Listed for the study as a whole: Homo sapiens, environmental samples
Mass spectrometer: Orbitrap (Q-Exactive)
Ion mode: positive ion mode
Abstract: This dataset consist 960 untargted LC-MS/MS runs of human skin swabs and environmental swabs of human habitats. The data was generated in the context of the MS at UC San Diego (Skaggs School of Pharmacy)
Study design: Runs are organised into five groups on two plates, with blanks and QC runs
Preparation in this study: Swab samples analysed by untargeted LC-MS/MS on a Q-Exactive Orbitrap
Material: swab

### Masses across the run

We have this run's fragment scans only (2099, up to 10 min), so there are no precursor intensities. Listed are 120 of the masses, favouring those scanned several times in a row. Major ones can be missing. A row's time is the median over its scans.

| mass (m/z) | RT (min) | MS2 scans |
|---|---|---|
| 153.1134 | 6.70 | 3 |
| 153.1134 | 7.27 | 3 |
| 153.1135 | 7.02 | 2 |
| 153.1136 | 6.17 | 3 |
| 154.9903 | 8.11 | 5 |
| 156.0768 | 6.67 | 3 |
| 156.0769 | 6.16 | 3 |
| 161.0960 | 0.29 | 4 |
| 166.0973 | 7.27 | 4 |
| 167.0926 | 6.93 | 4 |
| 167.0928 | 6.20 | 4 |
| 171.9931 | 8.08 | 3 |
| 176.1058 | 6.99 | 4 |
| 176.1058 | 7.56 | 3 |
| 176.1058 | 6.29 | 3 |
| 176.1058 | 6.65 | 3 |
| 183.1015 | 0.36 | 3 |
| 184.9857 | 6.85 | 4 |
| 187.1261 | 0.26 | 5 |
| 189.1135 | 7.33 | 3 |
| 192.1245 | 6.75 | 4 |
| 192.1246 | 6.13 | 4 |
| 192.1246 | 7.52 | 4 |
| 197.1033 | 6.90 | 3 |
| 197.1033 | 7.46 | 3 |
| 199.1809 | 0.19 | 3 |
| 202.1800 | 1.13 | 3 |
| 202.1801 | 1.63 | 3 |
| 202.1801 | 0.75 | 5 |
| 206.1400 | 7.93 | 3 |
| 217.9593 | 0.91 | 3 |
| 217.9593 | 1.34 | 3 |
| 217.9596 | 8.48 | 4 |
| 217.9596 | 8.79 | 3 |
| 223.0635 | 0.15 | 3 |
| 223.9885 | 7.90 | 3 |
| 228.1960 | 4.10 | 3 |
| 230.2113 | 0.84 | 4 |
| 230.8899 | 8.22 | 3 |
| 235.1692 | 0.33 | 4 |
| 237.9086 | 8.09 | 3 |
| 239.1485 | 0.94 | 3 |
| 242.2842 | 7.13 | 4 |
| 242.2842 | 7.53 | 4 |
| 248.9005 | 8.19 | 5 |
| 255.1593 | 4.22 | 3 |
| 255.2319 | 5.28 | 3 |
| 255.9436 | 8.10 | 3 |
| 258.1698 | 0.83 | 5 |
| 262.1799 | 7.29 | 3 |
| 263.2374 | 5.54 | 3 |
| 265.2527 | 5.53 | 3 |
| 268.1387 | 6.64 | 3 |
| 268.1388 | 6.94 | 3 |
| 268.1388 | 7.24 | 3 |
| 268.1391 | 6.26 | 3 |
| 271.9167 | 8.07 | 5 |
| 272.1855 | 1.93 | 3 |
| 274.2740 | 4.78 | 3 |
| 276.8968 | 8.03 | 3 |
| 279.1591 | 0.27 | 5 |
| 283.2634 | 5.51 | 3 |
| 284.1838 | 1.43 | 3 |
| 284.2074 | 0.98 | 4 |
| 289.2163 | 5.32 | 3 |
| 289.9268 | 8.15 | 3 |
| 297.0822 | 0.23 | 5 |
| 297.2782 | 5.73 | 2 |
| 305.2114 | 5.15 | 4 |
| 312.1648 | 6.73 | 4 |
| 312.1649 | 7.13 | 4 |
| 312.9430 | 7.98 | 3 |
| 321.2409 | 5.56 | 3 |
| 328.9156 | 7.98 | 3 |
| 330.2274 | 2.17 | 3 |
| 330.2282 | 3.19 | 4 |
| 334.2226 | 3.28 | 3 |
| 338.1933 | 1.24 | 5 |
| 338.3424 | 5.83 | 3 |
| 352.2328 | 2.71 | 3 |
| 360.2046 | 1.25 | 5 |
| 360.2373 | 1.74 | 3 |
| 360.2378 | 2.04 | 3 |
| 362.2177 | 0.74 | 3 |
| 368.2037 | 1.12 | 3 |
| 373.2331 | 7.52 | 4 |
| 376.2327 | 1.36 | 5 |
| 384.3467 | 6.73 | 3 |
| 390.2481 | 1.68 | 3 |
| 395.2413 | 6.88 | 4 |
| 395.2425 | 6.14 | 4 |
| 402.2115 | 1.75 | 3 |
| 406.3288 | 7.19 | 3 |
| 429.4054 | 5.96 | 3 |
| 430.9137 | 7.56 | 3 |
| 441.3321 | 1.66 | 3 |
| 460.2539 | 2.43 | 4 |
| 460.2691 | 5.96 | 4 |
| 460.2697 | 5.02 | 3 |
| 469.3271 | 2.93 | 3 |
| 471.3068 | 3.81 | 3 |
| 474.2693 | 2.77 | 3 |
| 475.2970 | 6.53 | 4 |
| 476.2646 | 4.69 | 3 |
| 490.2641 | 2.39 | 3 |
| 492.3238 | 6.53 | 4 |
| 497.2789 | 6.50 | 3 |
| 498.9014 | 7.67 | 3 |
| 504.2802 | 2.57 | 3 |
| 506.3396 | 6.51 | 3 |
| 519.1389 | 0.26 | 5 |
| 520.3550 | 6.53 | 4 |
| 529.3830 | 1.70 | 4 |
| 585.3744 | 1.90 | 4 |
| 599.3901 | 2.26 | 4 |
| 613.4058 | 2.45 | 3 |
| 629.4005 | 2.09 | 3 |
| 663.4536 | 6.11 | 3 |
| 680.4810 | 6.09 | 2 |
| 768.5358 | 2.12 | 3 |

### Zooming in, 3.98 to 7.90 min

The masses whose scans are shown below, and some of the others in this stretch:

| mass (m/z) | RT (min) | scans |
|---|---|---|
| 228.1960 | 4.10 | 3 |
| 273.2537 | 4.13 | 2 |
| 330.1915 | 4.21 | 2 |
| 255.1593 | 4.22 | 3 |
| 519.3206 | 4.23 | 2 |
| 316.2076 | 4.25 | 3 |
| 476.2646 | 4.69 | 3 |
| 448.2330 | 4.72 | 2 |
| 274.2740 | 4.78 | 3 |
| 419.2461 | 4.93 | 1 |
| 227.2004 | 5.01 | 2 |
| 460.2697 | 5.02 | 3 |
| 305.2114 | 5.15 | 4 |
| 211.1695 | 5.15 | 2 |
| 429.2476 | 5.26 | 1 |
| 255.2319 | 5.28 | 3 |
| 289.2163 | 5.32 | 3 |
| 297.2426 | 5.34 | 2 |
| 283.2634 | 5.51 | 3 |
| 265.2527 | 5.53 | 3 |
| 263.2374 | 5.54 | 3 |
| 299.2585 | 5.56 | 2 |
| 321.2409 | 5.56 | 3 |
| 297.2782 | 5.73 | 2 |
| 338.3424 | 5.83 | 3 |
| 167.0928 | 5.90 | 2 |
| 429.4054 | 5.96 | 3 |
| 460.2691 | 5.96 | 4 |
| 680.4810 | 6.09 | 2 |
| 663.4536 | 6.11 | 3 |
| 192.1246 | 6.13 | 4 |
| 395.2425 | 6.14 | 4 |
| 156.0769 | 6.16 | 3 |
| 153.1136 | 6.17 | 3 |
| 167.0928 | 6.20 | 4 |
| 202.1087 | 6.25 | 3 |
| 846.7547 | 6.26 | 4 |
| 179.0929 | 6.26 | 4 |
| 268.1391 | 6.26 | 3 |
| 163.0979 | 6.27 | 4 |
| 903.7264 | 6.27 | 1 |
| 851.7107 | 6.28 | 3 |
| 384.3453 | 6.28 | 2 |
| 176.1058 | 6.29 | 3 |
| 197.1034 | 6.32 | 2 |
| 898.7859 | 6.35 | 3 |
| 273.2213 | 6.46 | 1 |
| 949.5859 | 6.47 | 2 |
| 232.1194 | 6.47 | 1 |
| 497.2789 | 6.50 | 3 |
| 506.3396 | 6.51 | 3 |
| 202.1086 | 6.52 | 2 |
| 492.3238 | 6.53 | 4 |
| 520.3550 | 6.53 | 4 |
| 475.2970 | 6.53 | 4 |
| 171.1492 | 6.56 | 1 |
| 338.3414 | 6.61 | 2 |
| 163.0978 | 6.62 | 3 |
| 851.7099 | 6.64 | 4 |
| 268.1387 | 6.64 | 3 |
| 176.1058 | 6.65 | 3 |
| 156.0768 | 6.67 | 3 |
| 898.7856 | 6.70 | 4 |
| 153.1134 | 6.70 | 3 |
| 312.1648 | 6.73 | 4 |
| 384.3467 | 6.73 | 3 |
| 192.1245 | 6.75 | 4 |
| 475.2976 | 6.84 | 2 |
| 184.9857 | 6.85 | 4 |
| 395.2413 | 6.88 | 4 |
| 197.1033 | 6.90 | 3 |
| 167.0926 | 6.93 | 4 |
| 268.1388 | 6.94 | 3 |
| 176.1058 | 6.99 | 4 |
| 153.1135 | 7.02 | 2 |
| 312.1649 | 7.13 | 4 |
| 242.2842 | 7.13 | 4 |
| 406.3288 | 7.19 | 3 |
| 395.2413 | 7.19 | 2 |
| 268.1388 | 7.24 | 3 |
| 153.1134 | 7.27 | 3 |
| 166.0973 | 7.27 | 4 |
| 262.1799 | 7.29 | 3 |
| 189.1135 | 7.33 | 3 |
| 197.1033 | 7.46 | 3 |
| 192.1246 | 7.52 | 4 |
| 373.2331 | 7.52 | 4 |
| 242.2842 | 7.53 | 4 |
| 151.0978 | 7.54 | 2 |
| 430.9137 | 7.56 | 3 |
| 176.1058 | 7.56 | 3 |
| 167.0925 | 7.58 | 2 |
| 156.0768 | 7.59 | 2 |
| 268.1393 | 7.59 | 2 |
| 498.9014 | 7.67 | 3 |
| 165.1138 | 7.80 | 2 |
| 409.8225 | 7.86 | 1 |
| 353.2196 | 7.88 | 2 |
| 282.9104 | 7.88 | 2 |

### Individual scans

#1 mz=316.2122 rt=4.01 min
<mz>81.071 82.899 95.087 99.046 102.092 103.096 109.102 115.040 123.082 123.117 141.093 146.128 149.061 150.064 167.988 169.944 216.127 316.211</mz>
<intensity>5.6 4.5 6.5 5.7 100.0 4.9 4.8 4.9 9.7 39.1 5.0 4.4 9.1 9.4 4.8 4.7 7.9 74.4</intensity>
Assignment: Best ion formula, uncertain: C16H30NO5+. A better scan would help confirm this.
Peaks: 316.211 precursor | 149.061 C9H9O2+ | 123.082 C8H11O+ | 115.040 C5H7O3+ | 109.102 C8H13+ | 102.092 C5H12NO+

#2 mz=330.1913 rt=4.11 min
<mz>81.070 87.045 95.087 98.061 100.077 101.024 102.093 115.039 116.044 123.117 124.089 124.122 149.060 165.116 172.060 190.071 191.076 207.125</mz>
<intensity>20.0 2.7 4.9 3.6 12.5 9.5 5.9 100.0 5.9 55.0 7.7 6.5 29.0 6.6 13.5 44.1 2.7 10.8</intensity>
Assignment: Best ion formula, uncertain: C16H28NO6+. This ion alone may not settle the call.
Peaks: 190.071 C7H12NO5+ | 172.060 C7H10NO4+ | 149.060 C9H9O2+ | 115.039 C5H7O3+ | 101.024 C4H5O3+ | 95.087 C7H11+ | 81.070 C6H9+

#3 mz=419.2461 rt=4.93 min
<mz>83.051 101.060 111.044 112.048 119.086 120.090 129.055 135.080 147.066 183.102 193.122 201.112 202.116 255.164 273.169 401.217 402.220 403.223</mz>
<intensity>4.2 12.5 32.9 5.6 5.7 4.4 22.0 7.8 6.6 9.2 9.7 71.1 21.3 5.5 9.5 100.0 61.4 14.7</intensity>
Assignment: Neutral losses: NH3 to 402.220. Low-mass fragments fit 119.086 C9H11+, 111.044 C6H7O2+, 101.060 C5H9O2+. No formula scored well. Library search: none.

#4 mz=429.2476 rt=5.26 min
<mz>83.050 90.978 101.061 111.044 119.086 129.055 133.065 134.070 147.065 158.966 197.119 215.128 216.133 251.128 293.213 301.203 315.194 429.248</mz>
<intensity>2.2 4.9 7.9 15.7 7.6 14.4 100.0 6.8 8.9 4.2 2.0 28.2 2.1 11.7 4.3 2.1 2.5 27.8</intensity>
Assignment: Likely formula C22H36O8 ([M+H]+, ion C22H37O8+). A better scan would help confirm this.
Candidates, with the chance of each: 33% CC1(C)COC(=O)CCCCC(=O)OCC(C)(C)COC(=O)CCCCC(=O)OC1 as [M+H]+ | 4% 1,7-dioxacyclotridecane-8,13-dione, O=C1CCCCC(=O)OCCCCCO1 as [2M+H]+ | 63% something else
Peaks: 429.248 precursor | 293.213 C18H29O3+ | 251.128 C14H19O4+ | 215.128 C11H19O4+ | 147.065 C6H11O4+ | 133.065 C9H9O+ | 129.055 C6H9O3+ | 119.086 C9H11+ | 111.044 C6H7O2+

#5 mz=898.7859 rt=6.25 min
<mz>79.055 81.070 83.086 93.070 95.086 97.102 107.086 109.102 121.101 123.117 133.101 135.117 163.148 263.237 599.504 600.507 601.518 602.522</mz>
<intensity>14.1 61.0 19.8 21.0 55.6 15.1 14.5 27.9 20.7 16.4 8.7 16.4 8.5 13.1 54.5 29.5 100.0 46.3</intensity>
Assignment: triacylglycerol; TG 54:5; C57H100O6; [M+NH4]+.
Peaks: 599.504 C39H67O4+ | 163.148 C12H19+ | 135.117 C10H15+ | 133.101 C10H13+ | 121.101 C9H13+ | 109.102 C8H13+ | 107.086 C8H11+ | 97.102 C7H13+ | 95.086 C7H11+ | 93.070 C7H9+ | 83.086 C6H11+ | 81.070 C6H9+ | 79.055 C6H7+

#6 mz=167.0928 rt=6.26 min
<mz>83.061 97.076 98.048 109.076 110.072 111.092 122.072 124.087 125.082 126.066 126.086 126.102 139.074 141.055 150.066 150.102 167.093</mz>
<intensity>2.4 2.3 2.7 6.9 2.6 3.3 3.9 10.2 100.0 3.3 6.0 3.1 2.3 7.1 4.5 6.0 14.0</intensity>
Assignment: Composition C7H11N4O+; not identified further. Likely class: Organonitrogen compounds.
Peaks: 167.093 precursor | 150.066 C7H8N3O+ (loss of NH3) | 125.082 C5H9N4+ (loss of C2H2O) | 124.087 C6H10N3+ (loss of HNCO) | 109.076 C6H9N2+ (loss of CH2N2O)

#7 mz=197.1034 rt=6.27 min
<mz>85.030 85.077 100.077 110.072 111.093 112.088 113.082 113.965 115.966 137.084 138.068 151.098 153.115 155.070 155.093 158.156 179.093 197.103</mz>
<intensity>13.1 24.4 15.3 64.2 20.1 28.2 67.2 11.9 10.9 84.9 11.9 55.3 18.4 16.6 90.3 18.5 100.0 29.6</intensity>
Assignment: Likely formula C8H12N4O2 ([M+H]+, ion C8H13N4O2+).
Peaks: 197.103 precursor | 179.093 C8H11N4O+ (loss of H2O) | 155.093 C6H11N4O+ (loss of C2H2O) | 155.070 C6H9N3O2+• | 151.098 C7H11N4+ (loss of CH2O2) | 113.082 C4H9N4+ (loss of C4H4O2) | 112.088 C5H10N3+ (loss of C3H3NO2) | 110.072 C5H8N3+ (loss of C3H5NO2) | 100.077 C5H10NO+ (loss of C3H3N3O) | 85.077 C4H9N2+ | 85.030 C4H5O2+

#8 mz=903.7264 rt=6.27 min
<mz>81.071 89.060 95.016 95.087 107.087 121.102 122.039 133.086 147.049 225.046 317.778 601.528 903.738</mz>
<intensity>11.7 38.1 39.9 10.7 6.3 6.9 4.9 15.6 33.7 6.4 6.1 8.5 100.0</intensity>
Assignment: Low-mass fragments fit 133.086 C6H13O3+, 121.102 C9H13+, 89.060 C4H9O2+. No formula scored well. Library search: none.

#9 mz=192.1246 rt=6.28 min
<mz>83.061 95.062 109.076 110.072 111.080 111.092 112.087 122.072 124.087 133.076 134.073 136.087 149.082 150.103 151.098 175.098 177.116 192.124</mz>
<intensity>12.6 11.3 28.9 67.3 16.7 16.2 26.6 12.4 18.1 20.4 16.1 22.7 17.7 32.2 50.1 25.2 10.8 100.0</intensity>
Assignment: Composition C9H14N5+; not identified further.
Peaks: 192.124 precursor | 175.098 C9H11N4+ (loss of NH3) | 151.098 C7H11N4+ (loss of C2H3N) | 150.103 C8H12N3+ (loss of CH2N2) | 149.082 C7H9N4+ (loss of C2H5N) | 136.087 C7H10N3+ (loss of C2H4N2) | 133.076 C8H9N2+ (loss of CH5N3) | 124.087 C6H10N3+ (loss of C3H4N2) | 122.072 C6H8N3+ (loss of C3H6N2) | 112.087 C5H10N3+ (loss of C4H4N2) | 111.092 C6H11N2+ (loss of C3H3N3) | 110.072 C5H8N3+ (loss of C4H6N2) | 109.076 C6H9N2+ (loss of C3H5N3) | 83.061 C4H7N2+

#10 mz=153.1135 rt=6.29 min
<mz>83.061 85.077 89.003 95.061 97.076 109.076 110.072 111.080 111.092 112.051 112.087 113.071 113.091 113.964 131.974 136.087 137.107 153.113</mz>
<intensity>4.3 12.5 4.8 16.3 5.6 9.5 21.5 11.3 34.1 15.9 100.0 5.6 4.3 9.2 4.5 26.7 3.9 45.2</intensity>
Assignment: Composition C7H13N4+; not identified further.
Peaks: 153.113 precursor | 136.087 C7H10N3+ (loss of NH3) | 112.087 C5H10N3+ (loss of C2H3N) | 111.092 C6H11N2+ (loss of CH2N2) | 110.072 C5H8N3+ (loss of C2H5N) | 109.076 C6H9N2+ (loss of CH4N2) | 97.076 C5H9N2+ (loss of C2H4N2) | 95.061 C5H7N2+ (loss of C2H6N2) | 85.077 C4H9N2+ (loss of C3H4N2) | 83.061 C4H7N2+ (loss of C3H6N2)

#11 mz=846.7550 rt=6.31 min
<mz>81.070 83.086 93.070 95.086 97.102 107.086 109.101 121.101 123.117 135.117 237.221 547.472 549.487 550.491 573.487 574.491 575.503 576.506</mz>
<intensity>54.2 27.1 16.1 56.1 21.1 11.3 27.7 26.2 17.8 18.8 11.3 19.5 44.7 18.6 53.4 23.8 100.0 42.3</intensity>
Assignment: triacylglycerol; TG 50:3; C53H96O6; [M+NH4]+. Sum composition; the individual chains are not resolved.
Peaks: 547.472 C35H63O4+ | 135.117 C10H15+ | 121.101 C9H13+ | 109.101 C8H13+ | 107.086 C8H11+ | 97.102 C7H13+ | 95.086 C7H11+ | 93.070 C7H9+ | 83.086 C6H11+ | 81.070 C6H9+

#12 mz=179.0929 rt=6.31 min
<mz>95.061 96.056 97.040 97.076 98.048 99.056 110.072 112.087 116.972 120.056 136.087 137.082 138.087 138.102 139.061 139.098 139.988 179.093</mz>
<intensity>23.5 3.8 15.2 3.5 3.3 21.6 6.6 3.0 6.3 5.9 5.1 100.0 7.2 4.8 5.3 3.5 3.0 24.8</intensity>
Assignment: Composition C8H11N4O+; not identified further.
Peaks: 179.093 precursor | 139.061 C5H7N4O+ (loss of C3H4) | 137.082 C6H9N4+ (loss of C2H2O) | 136.087 C7H10N3+ (loss of HNCO) | 120.056 C6H6N3+ (loss of C2H5NO) | 110.072 C5H8N3+ (loss of C3H3NO) | 99.056 C4H7N2O+ (loss of C4H4N2) | 97.040 C4H5N2O+ (loss of C4H6N2) | 95.061 C5H7N2+ (loss of C3H4N2O)

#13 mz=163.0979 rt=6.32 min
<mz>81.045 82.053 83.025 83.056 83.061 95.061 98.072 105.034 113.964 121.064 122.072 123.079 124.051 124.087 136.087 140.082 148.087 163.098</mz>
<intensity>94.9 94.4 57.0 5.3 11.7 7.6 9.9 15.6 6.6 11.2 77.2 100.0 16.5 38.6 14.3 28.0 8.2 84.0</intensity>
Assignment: Composition C8H11N4+; not identified further.
Peaks: 163.098 precursor | 136.087 C7H10N3+ (loss of HCN) | 124.087 C6H10N3+ (loss of C2HN) | 123.079 C6H9N3+• | 122.072 C6H8N3+ (loss of C2H3N) | 121.064 C6H7N3+• | 98.072 C4H8N3+ (loss of C4H3N) | 95.061 C5H7N2+ (loss of C3H4N2) | 83.061 C4H7N2+ (loss of C4H4N2) | 81.045 C4H5N2+ (loss of C4H6N2)

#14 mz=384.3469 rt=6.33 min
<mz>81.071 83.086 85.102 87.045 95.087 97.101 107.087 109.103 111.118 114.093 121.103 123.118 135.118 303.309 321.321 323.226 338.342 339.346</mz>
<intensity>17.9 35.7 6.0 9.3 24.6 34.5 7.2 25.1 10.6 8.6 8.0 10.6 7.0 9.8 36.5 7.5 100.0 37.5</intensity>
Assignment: Likely formula C23H45NO3 ([M+H]+, ion C23H46NO3+). A better scan would help confirm this.
Peaks: 338.342 C22H44NO+ (loss of CH2O2) | 135.118 C10H15+ | 114.093 C6H12NO+ | 111.118 C8H15+ | 107.087 C8H11+ | 97.101 C7H13+ | 87.045 C4H7O2+ | 85.102 C6H13+ | 83.086 C6H11+ | 81.071 C6H9+

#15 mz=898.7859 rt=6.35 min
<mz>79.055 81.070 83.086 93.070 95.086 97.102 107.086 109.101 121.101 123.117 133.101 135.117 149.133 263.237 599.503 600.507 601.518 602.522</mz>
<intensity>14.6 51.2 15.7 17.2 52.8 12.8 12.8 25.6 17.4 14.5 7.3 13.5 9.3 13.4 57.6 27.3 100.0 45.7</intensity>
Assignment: [M+NH4]+ of TG 54:5, C57H100O6 (rule-based lipid annotation).
Peaks: 599.503 C39H67O4+ | 149.133 C11H17+ | 135.117 C10H15+ | 133.101 C10H13+ | 121.101 C9H13+ | 109.101 C8H13+ | 107.086 C8H11+ | 97.102 C7H13+ | 95.086 C7H11+ | 93.070 C7H9+ | 83.086 C6H11+ | 81.070 C6H9+ | 79.055 C6H7+

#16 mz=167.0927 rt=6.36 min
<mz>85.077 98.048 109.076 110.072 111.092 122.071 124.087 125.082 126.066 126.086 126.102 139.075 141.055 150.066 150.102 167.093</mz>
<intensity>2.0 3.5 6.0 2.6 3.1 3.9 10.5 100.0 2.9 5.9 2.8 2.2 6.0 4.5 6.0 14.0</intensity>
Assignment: Composition C7H11N4O+; not identified further. Likely class: Organonitrogen compounds.
Peaks: 167.093 precursor | 150.066 C7H8N3O+ (loss of NH3) | 125.082 C5H9N4+ (loss of C2H2O) | 124.087 C6H10N3+ (loss of HNCO) | 109.076 C6H9N2+ (loss of CH2N2O)

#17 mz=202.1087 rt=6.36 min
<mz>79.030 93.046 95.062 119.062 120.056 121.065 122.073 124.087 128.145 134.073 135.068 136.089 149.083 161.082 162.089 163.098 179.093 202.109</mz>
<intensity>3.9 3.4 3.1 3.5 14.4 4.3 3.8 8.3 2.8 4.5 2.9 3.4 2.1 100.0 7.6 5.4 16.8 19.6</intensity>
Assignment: Composition C10H12N5+; not identified further. A better scan would help confirm this.
Peaks: 202.109 precursor | 163.098 C8H11N4+ (loss of C2HN) | 161.082 C8H9N4+ (loss of C2H3N) | 124.087 C6H10N3+ (loss of C4H2N2) | 120.056 C6H6N3+ (loss of C4H6N2)

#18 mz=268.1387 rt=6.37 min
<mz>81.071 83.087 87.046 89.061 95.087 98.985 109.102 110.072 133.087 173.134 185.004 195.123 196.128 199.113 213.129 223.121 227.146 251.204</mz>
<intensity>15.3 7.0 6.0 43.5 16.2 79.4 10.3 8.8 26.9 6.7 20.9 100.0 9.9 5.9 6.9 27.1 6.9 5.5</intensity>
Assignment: Best ion formula, uncertain: C10H22NO7+. This spectrum alone may not be enough to confirm it.

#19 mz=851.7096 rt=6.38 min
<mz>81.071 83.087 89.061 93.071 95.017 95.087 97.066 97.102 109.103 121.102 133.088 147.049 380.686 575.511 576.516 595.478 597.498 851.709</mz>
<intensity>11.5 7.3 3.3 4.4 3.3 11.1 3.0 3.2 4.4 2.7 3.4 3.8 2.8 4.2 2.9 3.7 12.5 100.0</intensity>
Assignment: Composition C53H96NaO6+; not identified further. A better scan would help confirm this.

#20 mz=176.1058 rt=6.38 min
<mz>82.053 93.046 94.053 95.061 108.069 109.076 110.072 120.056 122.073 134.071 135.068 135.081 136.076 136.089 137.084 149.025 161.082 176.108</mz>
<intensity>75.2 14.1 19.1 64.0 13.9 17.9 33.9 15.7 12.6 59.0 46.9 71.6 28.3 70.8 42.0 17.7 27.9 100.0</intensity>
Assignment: Low-mass fragments fit 136.076 C8H10NO+, 135.081 C9H11O+, 134.071 C7H8N3+, 120.056 C6H6N3+, 110.072 C5H8N3+, 109.076 C6H9N2+. No formula scored well. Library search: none.

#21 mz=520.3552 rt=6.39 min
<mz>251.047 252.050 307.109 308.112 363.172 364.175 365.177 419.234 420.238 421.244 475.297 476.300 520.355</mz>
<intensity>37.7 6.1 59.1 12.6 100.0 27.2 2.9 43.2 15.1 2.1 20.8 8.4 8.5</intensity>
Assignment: Tentatively bis(2,4-ditert-butylphenyl) ethyl phosphate, CCOP(=O)(Oc1ccc(C(C)(C)C)cc1C(C)(C)C)Oc1ccc(C(C)(C)C)cc1C(C)(C)C (C30H47O4P, [M+NH4]+).
Candidates for C30H47O4P [M+NH4]+, with the chance of each: 67% bis(2,4-ditert-butylphenyl) ethyl phosphate, CCOP(=O)(Oc1ccc(C(C)(C)C)cc1C(C)(C)C)Oc1ccc(C(C)(C)C)cc1C(C)(C)C | 33% something else
Peaks: 520.355 precursor | 475.297 C28H44O4P+ (loss of C2H7N) | 419.234 C24H36O4P+ | 363.172 C20H28O4P+ | 307.109 C16H20O4P+ | 251.047 C12H12O4P+

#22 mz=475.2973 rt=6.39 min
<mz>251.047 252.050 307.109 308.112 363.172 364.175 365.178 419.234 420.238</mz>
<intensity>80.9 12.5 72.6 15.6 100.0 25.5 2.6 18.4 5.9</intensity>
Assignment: Likely formula C28H43O4P ([M+H]+, ion C28H44O4P+). Likely class: Organic phosphoric acids and derivatives.
Peaks: 419.234 C24H36O4P+ (loss of C4H8) | 363.172 C20H28O4P+ | 307.109 C16H20O4P+ | 251.047 C12H12O4P+

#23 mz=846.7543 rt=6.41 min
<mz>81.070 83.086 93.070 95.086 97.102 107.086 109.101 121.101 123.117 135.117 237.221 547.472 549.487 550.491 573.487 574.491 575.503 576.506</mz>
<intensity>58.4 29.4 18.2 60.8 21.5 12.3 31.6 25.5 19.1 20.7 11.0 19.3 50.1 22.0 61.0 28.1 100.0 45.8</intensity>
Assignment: [M+NH4]+ of TG 50:3, C53H96O6 (rule-based lipid annotation).
Peaks: 573.487 C37H65O4+ | 549.487 C35H65O4+ | 547.472 C35H63O4+ | 135.117 C10H15+ | 121.101 C9H13+ | 109.101 C8H13+ | 107.086 C8H11+ | 97.102 C7H13+ | 95.086 C7H11+ | 93.070 C7H9+ | 83.086 C6H11+ | 81.070 C6H9+

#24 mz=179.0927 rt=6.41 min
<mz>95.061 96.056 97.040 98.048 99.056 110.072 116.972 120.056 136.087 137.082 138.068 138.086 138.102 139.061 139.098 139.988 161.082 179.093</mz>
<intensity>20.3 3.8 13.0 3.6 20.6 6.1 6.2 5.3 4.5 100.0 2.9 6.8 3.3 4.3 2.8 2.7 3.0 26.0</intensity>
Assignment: Composition C8H11N4O+; not identified further.
Peaks: 179.093 precursor | 139.061 C5H7N4O+ (loss of C3H4) | 137.082 C6H9N4+ (loss of C2H2O) | 136.087 C7H10N3+ (loss of HNCO) | 120.056 C6H6N3+ (loss of C2H5NO) | 110.072 C5H8N3+ (loss of C3H3NO) | 99.056 C4H7N2O+ (loss of C4H4N2) | 97.040 C4H5N2O+ (loss of C4H6N2) | 95.061 C5H7N2+ (loss of C3H4N2O)

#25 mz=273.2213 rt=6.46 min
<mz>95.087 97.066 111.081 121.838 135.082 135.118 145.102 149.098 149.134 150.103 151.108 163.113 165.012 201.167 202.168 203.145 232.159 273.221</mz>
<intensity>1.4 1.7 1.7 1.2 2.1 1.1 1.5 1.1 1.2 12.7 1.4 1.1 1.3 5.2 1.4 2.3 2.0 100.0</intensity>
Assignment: Likely formula C19H28O ([M+H]+, ion C19H29O+).

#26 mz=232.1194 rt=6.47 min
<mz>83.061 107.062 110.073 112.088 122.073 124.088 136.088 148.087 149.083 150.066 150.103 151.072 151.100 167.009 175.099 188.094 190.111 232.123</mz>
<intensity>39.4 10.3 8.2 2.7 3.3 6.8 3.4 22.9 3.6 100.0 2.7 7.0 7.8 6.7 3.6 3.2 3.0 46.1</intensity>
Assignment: Best ion formula, uncertain: C11H14N5O+. This ion alone may not settle the call.
Peaks: 150.066 C7H8N3O+ (loss of C4H6N2) | 148.087 C8H10N3+ (loss of C3H4N2O) | 107.062 C6H7N2+ | 83.061 C4H7N2+

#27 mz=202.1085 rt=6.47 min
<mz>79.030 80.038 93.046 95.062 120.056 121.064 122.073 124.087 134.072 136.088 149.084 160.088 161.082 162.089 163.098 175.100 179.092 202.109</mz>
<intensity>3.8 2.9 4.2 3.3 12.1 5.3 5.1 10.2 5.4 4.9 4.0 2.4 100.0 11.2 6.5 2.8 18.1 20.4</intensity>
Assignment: Composition C10H12N5+; not identified further.
Peaks: 202.109 precursor | 163.098 C8H11N4+ (loss of C2HN) | 161.082 C8H9N4+ (loss of C2H3N) | 136.088 C7H10N3+ (loss of C3H2N2) | 134.072 C7H8N3+ (loss of C3H4N2) | 124.087 C6H10N3+ (loss of C4H2N2) | 120.056 C6H6N3+ (loss of C4H6N2)

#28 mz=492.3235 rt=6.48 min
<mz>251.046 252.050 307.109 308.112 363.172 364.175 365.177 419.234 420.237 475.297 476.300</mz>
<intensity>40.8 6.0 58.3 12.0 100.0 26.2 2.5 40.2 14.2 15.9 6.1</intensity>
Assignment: Elutes with scan 22, and the two masses fit one molecule, C28H43O4P, as [M+H]+ there and [M+NH4]+ here. That would make the ion C28H47NO4P+.

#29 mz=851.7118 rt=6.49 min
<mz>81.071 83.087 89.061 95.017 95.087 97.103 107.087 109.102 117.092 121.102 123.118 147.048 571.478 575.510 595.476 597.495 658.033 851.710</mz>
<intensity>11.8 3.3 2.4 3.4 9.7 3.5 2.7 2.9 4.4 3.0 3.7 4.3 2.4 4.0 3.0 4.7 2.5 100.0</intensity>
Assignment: Composition C53H96NaO6+; not identified further. This ion alone may not settle the call.

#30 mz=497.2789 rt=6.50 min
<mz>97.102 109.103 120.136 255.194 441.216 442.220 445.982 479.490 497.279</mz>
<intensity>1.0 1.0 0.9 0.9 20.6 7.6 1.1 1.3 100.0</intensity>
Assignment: Elutes with scan 22, and together they fit one molecule, C28H43O4P, as [M+H]+ there and [M+Na]+ here. From this scan alone: Best ion formula, uncertain: C24H41N4O5S+. A better scan would help confirm this.

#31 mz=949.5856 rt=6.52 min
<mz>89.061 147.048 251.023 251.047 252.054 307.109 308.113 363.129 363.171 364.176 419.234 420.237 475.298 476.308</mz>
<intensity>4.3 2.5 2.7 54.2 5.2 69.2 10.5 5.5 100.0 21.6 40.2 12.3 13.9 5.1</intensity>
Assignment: Elutes with scan 22, and the two masses fit one molecule, C28H43O4P, as [M+H]+ there and [2M+H]+ here. The ion is then C56H87O8P2+.
Peaks: 419.234 C17H41O7P2+ | 363.171 C13H33O7P2+ | 363.129 C19H25O3P2+ | 307.109 C9H25O7P2+ | 251.047 C12H12O4P+

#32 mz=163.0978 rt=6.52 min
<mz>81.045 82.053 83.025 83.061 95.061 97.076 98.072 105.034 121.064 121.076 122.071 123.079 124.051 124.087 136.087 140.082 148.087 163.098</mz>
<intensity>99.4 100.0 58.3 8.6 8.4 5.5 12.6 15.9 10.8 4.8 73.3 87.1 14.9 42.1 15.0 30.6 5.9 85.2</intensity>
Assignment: Composition C8H11N4+; not identified further.
Peaks: 163.098 precursor | 136.087 C7H10N3+ (loss of HCN) | 124.087 C6H10N3+ (loss of C2HN) | 123.079 C6H9N3+• | 122.071 C6H8N3+ (loss of C2H3N) | 121.076 C7H9N2+ (loss of CH2N2) | 121.064 C6H7N3+• | 98.072 C4H8N3+ (loss of C4H3N) | 97.076 C5H9N2+ (loss of C3H2N2) | 95.061 C5H7N2+ (loss of C3H4N2) | 83.061 C4H7N2+ (loss of C4H4N2) | 81.045 C4H5N2+ (loss of C4H6N2)

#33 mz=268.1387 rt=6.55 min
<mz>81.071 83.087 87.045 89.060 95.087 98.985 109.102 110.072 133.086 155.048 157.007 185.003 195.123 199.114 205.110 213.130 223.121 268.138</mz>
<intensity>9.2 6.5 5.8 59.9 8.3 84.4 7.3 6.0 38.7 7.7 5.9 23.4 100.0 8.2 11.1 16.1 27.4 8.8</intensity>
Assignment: Best ion formula, uncertain: C10H22NO7+. This spectrum alone may not be enough to confirm it.
Peaks: 268.138 precursor | 195.123 C8H19O5+ (loss of C2H3NO2) | 133.086 C6H13O3+ | 109.102 C8H13+ | 95.087 C7H11+ | 89.060 C4H9O2+ | 87.045 C4H7O2+ | 83.087 C6H11+ | 81.071 C6H9+

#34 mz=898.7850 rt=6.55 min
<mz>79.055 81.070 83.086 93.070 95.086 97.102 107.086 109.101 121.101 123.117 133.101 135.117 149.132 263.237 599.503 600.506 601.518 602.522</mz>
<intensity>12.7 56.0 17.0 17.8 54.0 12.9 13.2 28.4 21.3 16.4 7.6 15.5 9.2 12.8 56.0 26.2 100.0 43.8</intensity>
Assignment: Level 3: TG 54:5 | C57H100O6 | [M+NH4]+.
Peaks: 599.503 C39H67O4+ | 149.132 C11H17+ | 135.117 C10H15+ | 133.101 C10H13+ | 121.101 C9H13+ | 109.101 C8H13+ | 107.086 C8H11+ | 97.102 C7H13+ | 95.086 C7H11+ | 93.070 C7H9+ | 83.086 C6H11+ | 81.070 C6H9+ | 79.055 C6H7+

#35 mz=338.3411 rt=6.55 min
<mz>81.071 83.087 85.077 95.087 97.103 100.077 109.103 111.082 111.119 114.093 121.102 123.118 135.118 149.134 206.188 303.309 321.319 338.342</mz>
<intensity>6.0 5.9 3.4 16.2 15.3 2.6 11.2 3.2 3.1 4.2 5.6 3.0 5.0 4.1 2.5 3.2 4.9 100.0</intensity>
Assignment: Composition C22H44NO+; not identified further. A better scan would help confirm this.

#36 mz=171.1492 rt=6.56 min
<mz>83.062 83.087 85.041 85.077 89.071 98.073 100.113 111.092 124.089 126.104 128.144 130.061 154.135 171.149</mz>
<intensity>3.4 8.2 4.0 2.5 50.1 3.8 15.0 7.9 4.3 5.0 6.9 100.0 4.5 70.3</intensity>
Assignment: Best ion formula, uncertain: C9H19N2O+.

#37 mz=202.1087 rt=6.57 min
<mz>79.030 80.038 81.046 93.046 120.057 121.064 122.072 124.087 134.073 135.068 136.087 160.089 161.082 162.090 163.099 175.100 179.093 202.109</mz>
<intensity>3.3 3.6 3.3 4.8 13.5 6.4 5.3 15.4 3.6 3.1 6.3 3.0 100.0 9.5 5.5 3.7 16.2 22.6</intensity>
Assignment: Composition C10H12N5+; not identified further. This ion alone may not settle the call.
Peaks: 202.109 precursor | 163.099 C8H11N4+ (loss of C2HN) | 161.082 C8H9N4+ (loss of C2H3N) | 136.087 C7H10N3+ (loss of C3H2N2) | 124.087 C6H10N3+ (loss of C4H2N2) | 122.072 C6H8N3+ (loss of C4H4N2) | 93.046 C5H5N2+

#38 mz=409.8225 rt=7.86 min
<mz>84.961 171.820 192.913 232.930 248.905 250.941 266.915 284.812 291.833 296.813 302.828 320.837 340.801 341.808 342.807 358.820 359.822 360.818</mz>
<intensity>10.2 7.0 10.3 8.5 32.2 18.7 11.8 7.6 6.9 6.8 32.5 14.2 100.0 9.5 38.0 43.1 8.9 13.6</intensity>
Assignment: Reads as inorganic or metal-containing ion.

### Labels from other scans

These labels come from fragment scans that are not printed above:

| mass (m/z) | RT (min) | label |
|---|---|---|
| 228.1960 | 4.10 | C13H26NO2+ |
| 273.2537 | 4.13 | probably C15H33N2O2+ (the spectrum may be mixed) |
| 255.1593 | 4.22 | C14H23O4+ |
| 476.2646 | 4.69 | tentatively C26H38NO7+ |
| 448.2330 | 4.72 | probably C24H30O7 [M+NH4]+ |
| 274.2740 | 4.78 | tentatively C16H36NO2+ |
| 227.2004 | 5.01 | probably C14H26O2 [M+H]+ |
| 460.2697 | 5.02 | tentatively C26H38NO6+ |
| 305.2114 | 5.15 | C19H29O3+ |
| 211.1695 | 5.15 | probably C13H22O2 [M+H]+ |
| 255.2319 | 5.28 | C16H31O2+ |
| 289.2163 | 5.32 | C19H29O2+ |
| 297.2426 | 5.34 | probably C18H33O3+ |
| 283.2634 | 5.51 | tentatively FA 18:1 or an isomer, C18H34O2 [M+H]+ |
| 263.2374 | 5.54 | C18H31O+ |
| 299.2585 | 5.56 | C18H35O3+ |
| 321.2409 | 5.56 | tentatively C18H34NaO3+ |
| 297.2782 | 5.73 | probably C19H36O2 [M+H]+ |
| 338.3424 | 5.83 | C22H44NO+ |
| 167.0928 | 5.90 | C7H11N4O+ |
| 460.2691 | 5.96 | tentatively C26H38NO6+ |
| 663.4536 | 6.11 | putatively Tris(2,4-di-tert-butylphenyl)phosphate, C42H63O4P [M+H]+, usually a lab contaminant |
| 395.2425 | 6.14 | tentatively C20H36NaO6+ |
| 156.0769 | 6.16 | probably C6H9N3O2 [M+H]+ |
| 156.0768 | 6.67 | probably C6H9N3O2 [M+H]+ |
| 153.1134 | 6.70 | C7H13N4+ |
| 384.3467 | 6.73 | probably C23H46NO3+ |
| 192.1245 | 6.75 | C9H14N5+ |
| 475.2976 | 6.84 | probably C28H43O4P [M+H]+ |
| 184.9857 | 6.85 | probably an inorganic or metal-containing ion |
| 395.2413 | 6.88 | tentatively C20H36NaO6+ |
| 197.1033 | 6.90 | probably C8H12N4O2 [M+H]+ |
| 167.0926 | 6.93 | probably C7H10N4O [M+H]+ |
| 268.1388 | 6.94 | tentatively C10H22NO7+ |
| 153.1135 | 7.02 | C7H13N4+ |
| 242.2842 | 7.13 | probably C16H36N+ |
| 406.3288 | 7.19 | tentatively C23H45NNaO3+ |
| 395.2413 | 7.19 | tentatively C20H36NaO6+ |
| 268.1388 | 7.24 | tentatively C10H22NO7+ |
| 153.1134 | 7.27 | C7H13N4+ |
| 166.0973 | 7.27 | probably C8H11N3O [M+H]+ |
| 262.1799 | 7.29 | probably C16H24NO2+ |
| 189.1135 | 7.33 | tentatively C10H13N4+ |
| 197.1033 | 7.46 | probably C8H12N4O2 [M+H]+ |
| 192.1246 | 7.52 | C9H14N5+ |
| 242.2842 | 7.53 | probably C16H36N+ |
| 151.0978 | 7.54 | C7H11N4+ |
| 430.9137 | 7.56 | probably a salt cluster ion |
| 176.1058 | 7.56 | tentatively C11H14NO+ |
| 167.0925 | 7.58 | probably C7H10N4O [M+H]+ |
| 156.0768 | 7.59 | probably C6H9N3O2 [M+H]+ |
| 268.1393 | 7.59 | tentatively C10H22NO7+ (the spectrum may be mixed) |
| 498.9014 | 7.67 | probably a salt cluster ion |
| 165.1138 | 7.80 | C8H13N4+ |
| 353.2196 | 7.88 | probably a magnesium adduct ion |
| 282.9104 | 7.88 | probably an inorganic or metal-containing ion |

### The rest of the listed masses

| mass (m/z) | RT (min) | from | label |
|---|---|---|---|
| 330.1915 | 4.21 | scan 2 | tentatively C16H28NO6+ |
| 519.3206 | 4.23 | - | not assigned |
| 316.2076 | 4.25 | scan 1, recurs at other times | tentatively C16H30NO5+ (perhaps background, or a peak's tail) |
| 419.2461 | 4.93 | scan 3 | not assigned |
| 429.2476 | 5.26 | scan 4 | probably C22H36O8 [M+H]+ |
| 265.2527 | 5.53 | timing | probably [M+H-H2O]+ of the molecule that gives 283.2634 (tentatively FA 18:1 or an isomer) |
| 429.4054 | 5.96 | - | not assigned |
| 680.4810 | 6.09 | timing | probably [M+NH4]+ of the molecule that gives 663.4536 (putatively Tris(2,4-di-tert-butylphenyl)phosphate), usually a lab contaminant |
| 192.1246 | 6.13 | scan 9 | C9H14N5+ |
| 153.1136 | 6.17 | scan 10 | C7H13N4+ |
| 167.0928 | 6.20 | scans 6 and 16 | C7H11N4O+ |
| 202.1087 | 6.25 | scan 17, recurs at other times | probably C10H12N5+ (perhaps background, or a peak's tail) |
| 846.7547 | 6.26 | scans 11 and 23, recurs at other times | TG 50:3, C53H96O6 [M+NH4]+ (perhaps background, or a peak's tail) |
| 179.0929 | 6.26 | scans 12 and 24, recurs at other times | C8H11N4O+ (perhaps background, or a peak's tail) |
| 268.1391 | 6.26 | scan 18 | tentatively C10H22NO7+ |
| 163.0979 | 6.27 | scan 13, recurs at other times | C8H11N4+ (perhaps background, or a peak's tail) |
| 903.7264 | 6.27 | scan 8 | not assigned |
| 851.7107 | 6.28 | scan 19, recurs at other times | probably C53H96NaO6+ (perhaps background, or a peak's tail) |
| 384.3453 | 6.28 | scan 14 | probably C23H45NO3 [M+H]+ |
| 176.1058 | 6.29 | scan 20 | not assigned |
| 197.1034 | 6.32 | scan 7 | probably C8H12N4O2 [M+H]+ |
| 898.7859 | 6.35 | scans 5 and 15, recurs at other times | TG 54:5, C57H100O6 [M+NH4]+ (perhaps background, or a peak's tail) |
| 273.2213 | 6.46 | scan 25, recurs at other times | probably C19H28O [M+H]+ (perhaps background, or a peak's tail) |
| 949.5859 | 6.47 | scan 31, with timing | probably [2M+H]+ of the molecule that gives 475.2970 (C28H43O4P) |
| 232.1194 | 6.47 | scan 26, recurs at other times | tentatively C11H14N5O+ (perhaps background, or a peak's tail) |
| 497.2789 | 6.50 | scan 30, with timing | tentatively C24H41N4O5S+, though it may just be [M+Na]+ of the molecule that gives 475.2970 (C28H43O4P) |
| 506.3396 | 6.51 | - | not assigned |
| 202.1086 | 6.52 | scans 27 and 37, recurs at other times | C10H12N5+ (perhaps background, or a peak's tail) |
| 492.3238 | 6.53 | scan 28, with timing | probably [M+NH4]+ of the molecule that gives 475.2970 (C28H43O4P) |
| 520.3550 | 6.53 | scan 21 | tentatively bis(2,4-ditert-butylphenyl) ethyl phosphate, C30H47O4P [M+NH4]+, usually a lab contaminant |
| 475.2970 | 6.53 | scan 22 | probably C28H43O4P [M+H]+ |
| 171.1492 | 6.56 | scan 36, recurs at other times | tentatively C9H19N2O+ (perhaps background, or a peak's tail) |
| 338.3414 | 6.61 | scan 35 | probably C22H44NO+ |
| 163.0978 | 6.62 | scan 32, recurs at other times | C8H11N4+ (perhaps background, or a peak's tail) |
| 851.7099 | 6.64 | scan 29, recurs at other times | probably C53H96NaO6+ (perhaps background, or a peak's tail) |
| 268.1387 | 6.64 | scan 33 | tentatively C10H22NO7+ |
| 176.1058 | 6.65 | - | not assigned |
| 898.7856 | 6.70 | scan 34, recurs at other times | TG 54:5, C57H100O6 [M+NH4]+ (perhaps background, or a peak's tail) |
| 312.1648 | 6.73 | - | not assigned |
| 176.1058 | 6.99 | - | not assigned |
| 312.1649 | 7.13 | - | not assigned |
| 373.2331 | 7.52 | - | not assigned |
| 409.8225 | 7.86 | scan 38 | probably an inorganic or metal-containing ion |

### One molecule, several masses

- At 5.51 min, 2 masses probably come from one molecule, tentatively FA 18:1 or an isomer (C18H34O2): 283.2634 [M+H]+ and 265.2527 [M+H-H2O]+.
- At 6.11 min, 2 masses probably come from one molecule, putatively Tris(2,4-di-tert-butylphenyl)phosphate (C42H63O4P), usually a lab contaminant: 663.4536 [M+H]+ and 680.4810 [M+NH4]+.
- At 6.53 min, 3 masses probably come from one molecule, C28H43O4P: 475.2970 [M+H]+, 492.3238 [M+NH4]+ and 949.5859 [2M+H]+.